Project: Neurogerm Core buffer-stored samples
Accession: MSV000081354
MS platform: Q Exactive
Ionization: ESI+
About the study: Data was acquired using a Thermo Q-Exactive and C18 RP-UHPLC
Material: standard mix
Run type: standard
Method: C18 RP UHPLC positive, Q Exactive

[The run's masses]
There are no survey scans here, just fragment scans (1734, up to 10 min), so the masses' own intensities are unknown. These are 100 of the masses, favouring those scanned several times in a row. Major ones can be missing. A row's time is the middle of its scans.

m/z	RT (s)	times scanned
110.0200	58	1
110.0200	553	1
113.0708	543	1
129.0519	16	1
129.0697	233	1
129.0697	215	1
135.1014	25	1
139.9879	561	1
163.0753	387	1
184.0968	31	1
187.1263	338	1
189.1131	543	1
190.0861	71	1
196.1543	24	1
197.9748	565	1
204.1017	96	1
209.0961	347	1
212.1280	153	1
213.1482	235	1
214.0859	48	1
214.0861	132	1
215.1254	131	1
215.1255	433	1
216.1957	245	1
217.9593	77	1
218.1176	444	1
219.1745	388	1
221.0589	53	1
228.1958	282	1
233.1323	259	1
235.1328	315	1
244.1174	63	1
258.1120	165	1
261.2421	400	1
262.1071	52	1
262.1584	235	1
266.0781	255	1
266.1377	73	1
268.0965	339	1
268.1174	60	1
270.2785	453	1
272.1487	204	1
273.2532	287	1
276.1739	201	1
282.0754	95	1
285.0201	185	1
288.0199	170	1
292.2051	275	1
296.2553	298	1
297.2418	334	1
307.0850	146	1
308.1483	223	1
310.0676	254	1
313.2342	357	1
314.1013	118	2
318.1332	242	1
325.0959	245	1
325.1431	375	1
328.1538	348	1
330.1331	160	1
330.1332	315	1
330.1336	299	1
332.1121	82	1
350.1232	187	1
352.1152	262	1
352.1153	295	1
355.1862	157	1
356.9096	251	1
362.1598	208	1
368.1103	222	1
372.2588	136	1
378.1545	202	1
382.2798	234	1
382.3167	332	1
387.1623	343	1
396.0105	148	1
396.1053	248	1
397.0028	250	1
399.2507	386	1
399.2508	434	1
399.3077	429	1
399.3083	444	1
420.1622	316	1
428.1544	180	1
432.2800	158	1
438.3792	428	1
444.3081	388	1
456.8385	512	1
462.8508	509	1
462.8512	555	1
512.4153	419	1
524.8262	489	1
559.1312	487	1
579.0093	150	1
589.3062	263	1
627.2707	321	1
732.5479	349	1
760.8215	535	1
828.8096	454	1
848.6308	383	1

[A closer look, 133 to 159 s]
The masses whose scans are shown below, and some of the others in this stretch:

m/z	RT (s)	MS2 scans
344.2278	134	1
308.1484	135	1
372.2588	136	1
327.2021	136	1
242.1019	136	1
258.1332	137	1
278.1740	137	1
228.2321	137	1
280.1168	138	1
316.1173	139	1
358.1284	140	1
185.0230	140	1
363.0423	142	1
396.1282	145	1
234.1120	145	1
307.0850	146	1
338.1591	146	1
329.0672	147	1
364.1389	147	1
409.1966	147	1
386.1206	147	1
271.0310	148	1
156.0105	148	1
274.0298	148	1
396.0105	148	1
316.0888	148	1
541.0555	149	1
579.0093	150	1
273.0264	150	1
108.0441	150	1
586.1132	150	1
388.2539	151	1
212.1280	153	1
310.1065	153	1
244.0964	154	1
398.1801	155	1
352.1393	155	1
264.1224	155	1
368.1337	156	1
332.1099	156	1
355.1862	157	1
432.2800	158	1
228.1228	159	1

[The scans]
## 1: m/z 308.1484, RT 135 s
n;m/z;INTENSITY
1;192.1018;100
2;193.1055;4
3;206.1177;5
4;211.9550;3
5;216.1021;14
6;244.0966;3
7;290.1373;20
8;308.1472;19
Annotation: Ion C16H22NO5+, likely [M+H]+ of C16H21NO5; structure open.
Fragment ions: 192.1018 = C11H14NO2+; 206.1177 = C12H16NO2+; 216.1021 = C13H14NO2+ loss of C3H8O3; 290.1373 = C16H20NO4+ loss of H2O; 308.1472 = C16H22NO5+ precursor
Possible structures for C16H21NO5 [M+H]+ (probability): CCC(=O)N1CCc2cc(OC)c(OC)cc2C1CC(=O)O, p=12%; diethyl 2-acetamido-2-benzylpropanedioate, CCOC(=O)C(Cc1ccccc1)(NC(C)=O)C(=O)OCC, p=7%; CCOC(=O)C1CC2c3cc(OC)c(OC)cc3CCN2O1, p=5%; none of these, p=76%

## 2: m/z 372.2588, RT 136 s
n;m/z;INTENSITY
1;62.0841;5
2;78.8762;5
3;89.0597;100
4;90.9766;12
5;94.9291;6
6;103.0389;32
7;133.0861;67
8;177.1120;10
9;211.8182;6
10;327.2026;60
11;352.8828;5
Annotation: Ion C16H38NO8+, likely [M+NH4]+ of C16H34O8; structure open.
Fragment ions: 89.0597 = C4H9O2+; 103.0389 = C4H7O3+; 133.0861 = C6H13O3+; 177.1120 = C8H17O4+; 327.2026 = C14H31O8+ loss of C2H7N

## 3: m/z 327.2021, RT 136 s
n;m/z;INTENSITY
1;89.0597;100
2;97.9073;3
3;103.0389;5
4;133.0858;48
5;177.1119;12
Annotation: [M+H]+ of C14H30O8: heptaethylene glycol, OCCOCCOCCOCCOCCOCCOCCO.
Fragment ions: 89.0597 = C4H9O2+; 103.0389 = C4H7O3+; 133.0858 = C6H13O3+; 177.1119 = C8H17O4+
Possible structures for C14H30O8 [M+H]+ (probability): heptaethylene glycol, OCCOCCOCCOCCOCCOCCOCCO, p=97%; none of these, p=3%

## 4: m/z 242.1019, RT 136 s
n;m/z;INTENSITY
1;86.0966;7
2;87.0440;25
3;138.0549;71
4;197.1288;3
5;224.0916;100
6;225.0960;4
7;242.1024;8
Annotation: Ion C11H16NO5+, likely [M+H]+ of C11H15NO5; structure open.
Fragment ions: 86.0966 = C5H12N+; 87.0440 = C4H7O2+; 138.0549 = C7H8NO2+; 224.0916 = C11H14NO4+ loss of H2O; 242.1024 = C11H16NO5+ precursor

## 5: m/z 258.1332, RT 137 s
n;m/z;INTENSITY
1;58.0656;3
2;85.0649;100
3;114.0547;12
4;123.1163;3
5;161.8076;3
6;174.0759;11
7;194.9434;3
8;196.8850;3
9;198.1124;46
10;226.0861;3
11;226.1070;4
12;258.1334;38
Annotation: Tentative composition C12H20NO5+.
Fragment ions: 85.0649 = C5H9O+; 114.0547 = C5H8NO2+; 174.0759 = C7H12NO4+ loss of C5H8O; 198.1124 = C10H16NO3+ loss of C2H4O2; 258.1334 = C12H20NO5+ precursor

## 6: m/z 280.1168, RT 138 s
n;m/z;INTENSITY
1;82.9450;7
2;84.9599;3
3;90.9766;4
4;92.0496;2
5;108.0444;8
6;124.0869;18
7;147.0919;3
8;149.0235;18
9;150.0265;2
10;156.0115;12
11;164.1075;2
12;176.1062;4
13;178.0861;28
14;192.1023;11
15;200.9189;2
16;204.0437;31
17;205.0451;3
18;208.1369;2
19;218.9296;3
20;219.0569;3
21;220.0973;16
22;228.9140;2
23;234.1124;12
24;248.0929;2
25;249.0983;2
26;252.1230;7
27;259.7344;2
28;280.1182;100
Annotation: Mass differences fit CO to 252.1230, CH2O2 to 234.1124, C2H4O2 to 220.0973. Low-mass fragments fit 164.1075 C10H14NO+, 147.0919 C9H11N2+, 92.0496 C6H6N+.

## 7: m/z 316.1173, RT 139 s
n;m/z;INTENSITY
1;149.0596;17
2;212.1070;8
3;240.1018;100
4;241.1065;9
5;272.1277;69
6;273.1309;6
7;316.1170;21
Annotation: Tentative composition C17H18NO5+.
Fragment ions: 149.0596 = C9H9O2+; 212.1070 = C14H14NO+; 240.1018 = C15H14NO2+ loss of C2H4O3; 272.1277 = C16H18NO3+ loss of CO2; 316.1170 = C17H18NO5+ precursor

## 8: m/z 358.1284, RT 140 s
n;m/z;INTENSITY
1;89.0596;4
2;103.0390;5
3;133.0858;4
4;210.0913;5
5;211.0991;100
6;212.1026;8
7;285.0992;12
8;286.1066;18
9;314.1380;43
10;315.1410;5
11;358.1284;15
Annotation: Mass differences fit CO2 to 314.1380. Low-mass fragments fit 103.0390 C4H7O3+.

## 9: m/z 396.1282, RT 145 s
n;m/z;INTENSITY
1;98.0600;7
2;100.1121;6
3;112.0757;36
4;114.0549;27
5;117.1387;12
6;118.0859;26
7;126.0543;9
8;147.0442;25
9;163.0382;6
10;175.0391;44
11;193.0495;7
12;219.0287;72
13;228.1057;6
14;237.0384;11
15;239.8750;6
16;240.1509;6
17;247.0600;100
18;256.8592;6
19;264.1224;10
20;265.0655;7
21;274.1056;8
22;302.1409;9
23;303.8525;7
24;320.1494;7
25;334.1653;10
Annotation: Tentative formulas, best first: C18H22NO9+, score 0.70. Assuming C18H22NO9+: peaks explained: 264.1224 C14H18NO4+, 247.0600 C13H11O5+, 237.0384 C11H9O6+, 219.0287 C11H7O5+, 193.0495 C10H9O4+, 175.0391 C10H7O3+, 163.0382 C9H7O3+, 147.0442 C9H7O2+.

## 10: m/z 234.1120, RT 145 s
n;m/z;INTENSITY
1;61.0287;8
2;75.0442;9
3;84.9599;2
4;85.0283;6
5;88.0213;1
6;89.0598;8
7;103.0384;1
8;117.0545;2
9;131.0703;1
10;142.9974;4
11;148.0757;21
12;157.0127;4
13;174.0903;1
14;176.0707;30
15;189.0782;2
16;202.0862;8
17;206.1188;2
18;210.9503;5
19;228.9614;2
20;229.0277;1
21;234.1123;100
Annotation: The ion is C13H16NO3+.
Fragment ions: 61.0287 = C2H5O2+; 75.0442 = C3H7O2+; 85.0283 = C4H5O2+; 103.0384 = C4H7O3+; 117.0545 = C5H9O3+; 148.0757 = C9H10NO+ loss of C4H6O2; 174.0903 = C11H12NO+ loss of C2H4O2; 176.0707 = C10H10NO2+ loss of C3H6O; 202.0862 = C12H12NO2+ loss of CH4O; 206.1188 = C12H16NO2+ loss of CO; 234.1123 = C13H16NO3+ precursor

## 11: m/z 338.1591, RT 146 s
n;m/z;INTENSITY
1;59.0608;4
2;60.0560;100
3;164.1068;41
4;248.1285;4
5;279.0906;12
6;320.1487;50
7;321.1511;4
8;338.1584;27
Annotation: Formula C17H23NO6 ([M+H]+), rings plus double bonds: 7. No structure assigned.
Fragment ions: 164.1068 = C10H14NO+; 248.1285 = C14H18NO3+ loss of C3H6O3; 320.1487 = C17H22NO5+ loss of H2O; 338.1584 = C17H24NO6+ precursor

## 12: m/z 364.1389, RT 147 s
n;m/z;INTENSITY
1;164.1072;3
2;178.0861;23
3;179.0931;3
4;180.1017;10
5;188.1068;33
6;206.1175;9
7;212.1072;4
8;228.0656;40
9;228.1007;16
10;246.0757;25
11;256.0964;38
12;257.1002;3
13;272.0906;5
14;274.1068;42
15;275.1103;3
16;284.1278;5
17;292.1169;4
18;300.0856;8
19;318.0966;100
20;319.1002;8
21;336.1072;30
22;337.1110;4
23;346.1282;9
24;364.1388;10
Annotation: Ion C18H22NO7+, likely [M+H]+ of C18H21NO7; structure open.
Fragment ions: 178.0861 = C10H12NO2+; 180.1017 = C10H14NO2+; 188.1068 = C12H14NO+; 206.1175 = C12H16NO2+; 228.0656 = C13H10NO3+; 228.1007 = C14H14NO2+; 246.0757 = C13H12NO4+; 256.0964 = C15H14NO3+; 272.0906 = C15H14NO4+ loss of C3H8O3; 274.1068 = C15H16NO4+ loss of C3H6O3; 284.1278 = C17H18NO3+ loss of CH4O4; 300.0856 = C16H14NO5+; 318.0966 = C16H16NO6+ loss of C2H6O; 336.1072 = C16H18NO7+ loss of C2H4; 346.1282 = C18H20NO6+ loss of H2O; 364.1388 = C18H22NO7+ precursor

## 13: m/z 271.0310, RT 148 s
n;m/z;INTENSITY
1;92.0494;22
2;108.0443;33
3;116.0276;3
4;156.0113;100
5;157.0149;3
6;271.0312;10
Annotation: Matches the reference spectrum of sulfamethizole. Formula C9H10N4O2S2, ion [M+H]+, structure Cc1nnc(NS(=O)(=O)c2ccc(N)cc2)s1.
Fragment ions: 92.0494 = C6H6N+; 108.0443 = C6H6NO+; 116.0276 = C3H6N3S+; 156.0113 = C6H6NO2S+; 271.0312 = C9H11N4O2S2+ precursor

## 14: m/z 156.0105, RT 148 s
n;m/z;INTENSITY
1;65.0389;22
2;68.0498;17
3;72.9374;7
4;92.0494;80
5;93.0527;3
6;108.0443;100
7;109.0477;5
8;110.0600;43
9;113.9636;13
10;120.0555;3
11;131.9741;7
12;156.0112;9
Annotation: [M+H-H2O]+ of C6H7NO3S: Sulfanilic acid, Nc1ccc(S(=O)(=O)O)cc1.
Fragment ions: 65.0389 = C5H5+ loss of CHNO2S; 68.0498 = C4H6N+ loss of C2O2S; 92.0494 = C6H6N+ loss of O2S; 108.0443 = C6H6NO+ loss of OS; 113.9636 = C3NO2S+ loss of C3H6; 156.0112 = C6H6NO2S+ precursor
Possible structures for C6H7NO3S [M+H-H2O]+ (probability): Sulfanilic acid, Nc1ccc(S(=O)(=O)O)cc1, p=98%; none of these, p=2%

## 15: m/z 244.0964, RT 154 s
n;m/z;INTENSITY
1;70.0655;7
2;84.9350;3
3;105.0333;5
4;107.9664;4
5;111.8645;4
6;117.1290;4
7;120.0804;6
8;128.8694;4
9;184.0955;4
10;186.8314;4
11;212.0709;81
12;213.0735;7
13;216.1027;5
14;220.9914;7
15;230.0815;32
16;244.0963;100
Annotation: Ion C14H14NO3+, likely [M+H]+ of C14H13NO3; structure open.
Fragment ions: 70.0655 = C4H8N+; 105.0333 = C7H5O+; 120.0804 = C8H10N+; 212.0709 = C13H10NO2+ loss of CH4O; 216.1027 = C13H14NO2+ loss of CO; 230.0815 = C13H12NO3+ loss of CH2; 244.0963 = C14H14NO3+ precursor

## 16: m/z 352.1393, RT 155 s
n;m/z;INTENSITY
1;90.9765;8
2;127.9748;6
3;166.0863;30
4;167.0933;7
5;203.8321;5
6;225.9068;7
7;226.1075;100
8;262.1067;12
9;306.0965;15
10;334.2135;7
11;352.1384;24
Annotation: Mass differences fit C2H6O to 306.0965. Tentative formulas, best first: C17H22NO7+, score 0.66. Assuming C17H22NO7+: assigned product ions: 306.0965 C15H16NO6+, 262.1067 C14H16NO4+, 226.1075 C11H16NO4+, 166.0863 C9H12NO2+.

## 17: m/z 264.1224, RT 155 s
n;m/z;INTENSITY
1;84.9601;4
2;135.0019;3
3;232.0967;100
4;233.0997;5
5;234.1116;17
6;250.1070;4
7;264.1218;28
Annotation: Tentative composition C14H18NO4+.
Fragment ions: 232.0967 = C13H14NO3+ loss of CH4O; 234.1116 = C13H16NO3+ loss of CH2O; 264.1218 = C14H18NO4+ precursor

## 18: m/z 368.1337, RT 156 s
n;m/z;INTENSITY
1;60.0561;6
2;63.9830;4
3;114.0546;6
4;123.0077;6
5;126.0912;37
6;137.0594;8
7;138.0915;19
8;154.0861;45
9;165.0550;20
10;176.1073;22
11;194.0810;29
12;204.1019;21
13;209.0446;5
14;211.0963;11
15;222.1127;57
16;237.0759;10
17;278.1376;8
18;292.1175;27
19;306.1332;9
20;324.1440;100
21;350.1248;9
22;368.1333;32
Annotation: Ion C17H22NO8+, likely [M+H]+ of C17H21NO8; structure open.
Fragment ions: 114.0546 = C5H8NO2+; 126.0912 = C7H12NO+; 137.0594 = C8H9O2+; 138.0915 = C8H12NO+; 154.0861 = C8H12NO2+; 165.0550 = C9H9O3+; 176.1073 = C11H14NO+; 194.0810 = C10H12NO3+; 204.1019 = C12H14NO2+; 209.0446 = C10H9O5+; 211.0963 = C11H15O4+; 222.1127 = C12H16NO3+; 237.0759 = C12H13O5+; 278.1376 = C15H20NO4+ loss of C2H2O4; 292.1175 = C15H18NO5+ loss of C2H4O3; 306.1332 = C16H20NO5+ loss of CH2O3; 324.1440 = C16H22NO6+ loss of CO2; 350.1248 = C17H20NO7+ loss of H2O; 368.1333 = C17H22NO8+ precursor

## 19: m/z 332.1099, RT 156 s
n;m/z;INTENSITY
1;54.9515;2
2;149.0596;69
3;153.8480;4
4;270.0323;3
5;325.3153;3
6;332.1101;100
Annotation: Tentative composition C15H19NNaO6+. Another ion of the same compound would help confirm this.
Fragment ions: 149.0596 = C9H9O2+; 332.1101 = C15H19NNaO6+ precursor

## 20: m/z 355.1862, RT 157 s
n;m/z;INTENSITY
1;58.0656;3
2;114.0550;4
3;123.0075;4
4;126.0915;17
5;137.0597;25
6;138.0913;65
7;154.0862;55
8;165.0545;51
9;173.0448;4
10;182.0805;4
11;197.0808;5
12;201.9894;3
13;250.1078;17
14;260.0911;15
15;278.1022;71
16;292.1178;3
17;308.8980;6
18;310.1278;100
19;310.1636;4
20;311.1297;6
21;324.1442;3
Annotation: Tentative composition C17H27N2O6+.
Fragment ions: 126.0915 = C7H12NO+; 137.0597 = C8H9O2+; 138.0913 = C8H12NO+; 154.0862 = C8H12NO2+; 165.0545 = C9H9O3+; 182.0805 = C9H12NO3+; 197.0808 = C10H13O4+; 250.1078 = C13H16NO4+; 260.0911 = C14H14NO4+; 278.1022 = C14H16NO5+; 310.1278 = C15H20NO6+ loss of C2H7N

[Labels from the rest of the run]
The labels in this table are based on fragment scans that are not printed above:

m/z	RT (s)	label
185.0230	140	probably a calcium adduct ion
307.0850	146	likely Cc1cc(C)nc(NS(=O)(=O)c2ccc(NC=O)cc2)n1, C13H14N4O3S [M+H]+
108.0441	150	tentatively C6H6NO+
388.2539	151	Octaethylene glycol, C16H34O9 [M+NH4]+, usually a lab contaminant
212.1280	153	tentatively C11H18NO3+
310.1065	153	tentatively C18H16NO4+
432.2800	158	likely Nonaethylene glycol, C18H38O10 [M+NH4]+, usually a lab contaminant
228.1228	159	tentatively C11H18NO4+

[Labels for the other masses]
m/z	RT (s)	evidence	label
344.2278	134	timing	probably [M+NH4]+ of the molecule that gives 327.2021 (heptaethylene glycol), usually a lab contaminant
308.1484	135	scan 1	probably C16H21NO5 [M+H]+
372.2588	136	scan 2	probably C16H34O8 [M+NH4]+
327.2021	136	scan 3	heptaethylene glycol, C14H30O8 [M+H]+, usually a lab contaminant
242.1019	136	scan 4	probably C11H15NO5 [M+H]+
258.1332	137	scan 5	tentatively C12H20NO5+
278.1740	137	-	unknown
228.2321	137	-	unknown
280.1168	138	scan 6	unknown
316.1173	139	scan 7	tentatively C17H18NO5+
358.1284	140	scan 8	unknown
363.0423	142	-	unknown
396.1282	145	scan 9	unknown
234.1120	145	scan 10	C13H16NO3+
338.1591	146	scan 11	probably C17H23NO6 [M+H]+
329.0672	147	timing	probably [M+Na]+ of the molecule that gives 307.0850 (likely Cc1cc(C)nc(NS(=O)(=O)c2ccc(NC=O)cc2)n1)
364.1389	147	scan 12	probably C18H21NO7 [M+H]+
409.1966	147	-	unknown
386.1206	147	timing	probably [M+Na]+ of the molecule that gives 364.1389 (C18H21NO7)
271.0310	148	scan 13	putatively sulfamethizole, C9H10N4O2S2 [M+H]+, often an added standard
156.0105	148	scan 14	Sulfanilic acid, C6H7NO3S [M+H-H2O]+, usually a lab contaminant
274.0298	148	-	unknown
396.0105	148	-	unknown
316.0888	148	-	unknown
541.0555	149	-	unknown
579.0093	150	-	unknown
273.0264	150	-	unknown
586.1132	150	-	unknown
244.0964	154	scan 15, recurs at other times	probably C14H13NO3 [M+H]+ (perhaps background, or a peak's tail)
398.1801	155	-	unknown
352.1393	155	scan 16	unknown
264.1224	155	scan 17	tentatively C14H18NO4+
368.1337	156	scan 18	probably C17H21NO8 [M+H]+
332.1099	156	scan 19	tentatively C15H19NNaO6+
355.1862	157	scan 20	tentatively C17H27N2O6+

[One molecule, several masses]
- At 136 s, 2 masses probably come from one molecule, heptaethylene glycol (C14H30O8), usually a lab contaminant: 327.2021 [M+H]+ and 344.2278 [M+NH4]+.
- At 146 s, 2 masses probably come from one molecule, likely Cc1cc(C)nc(NS(=O)(=O)c2ccc(NC=O)cc2)n1 (C13H14N4O3S): 307.0850 [M+H]+ and 329.0672 [M+Na]+.
- At 147 s, 2 masses probably come from one molecule, C18H21NO7: 364.1389 [M+H]+ and 386.1206 [M+Na]+.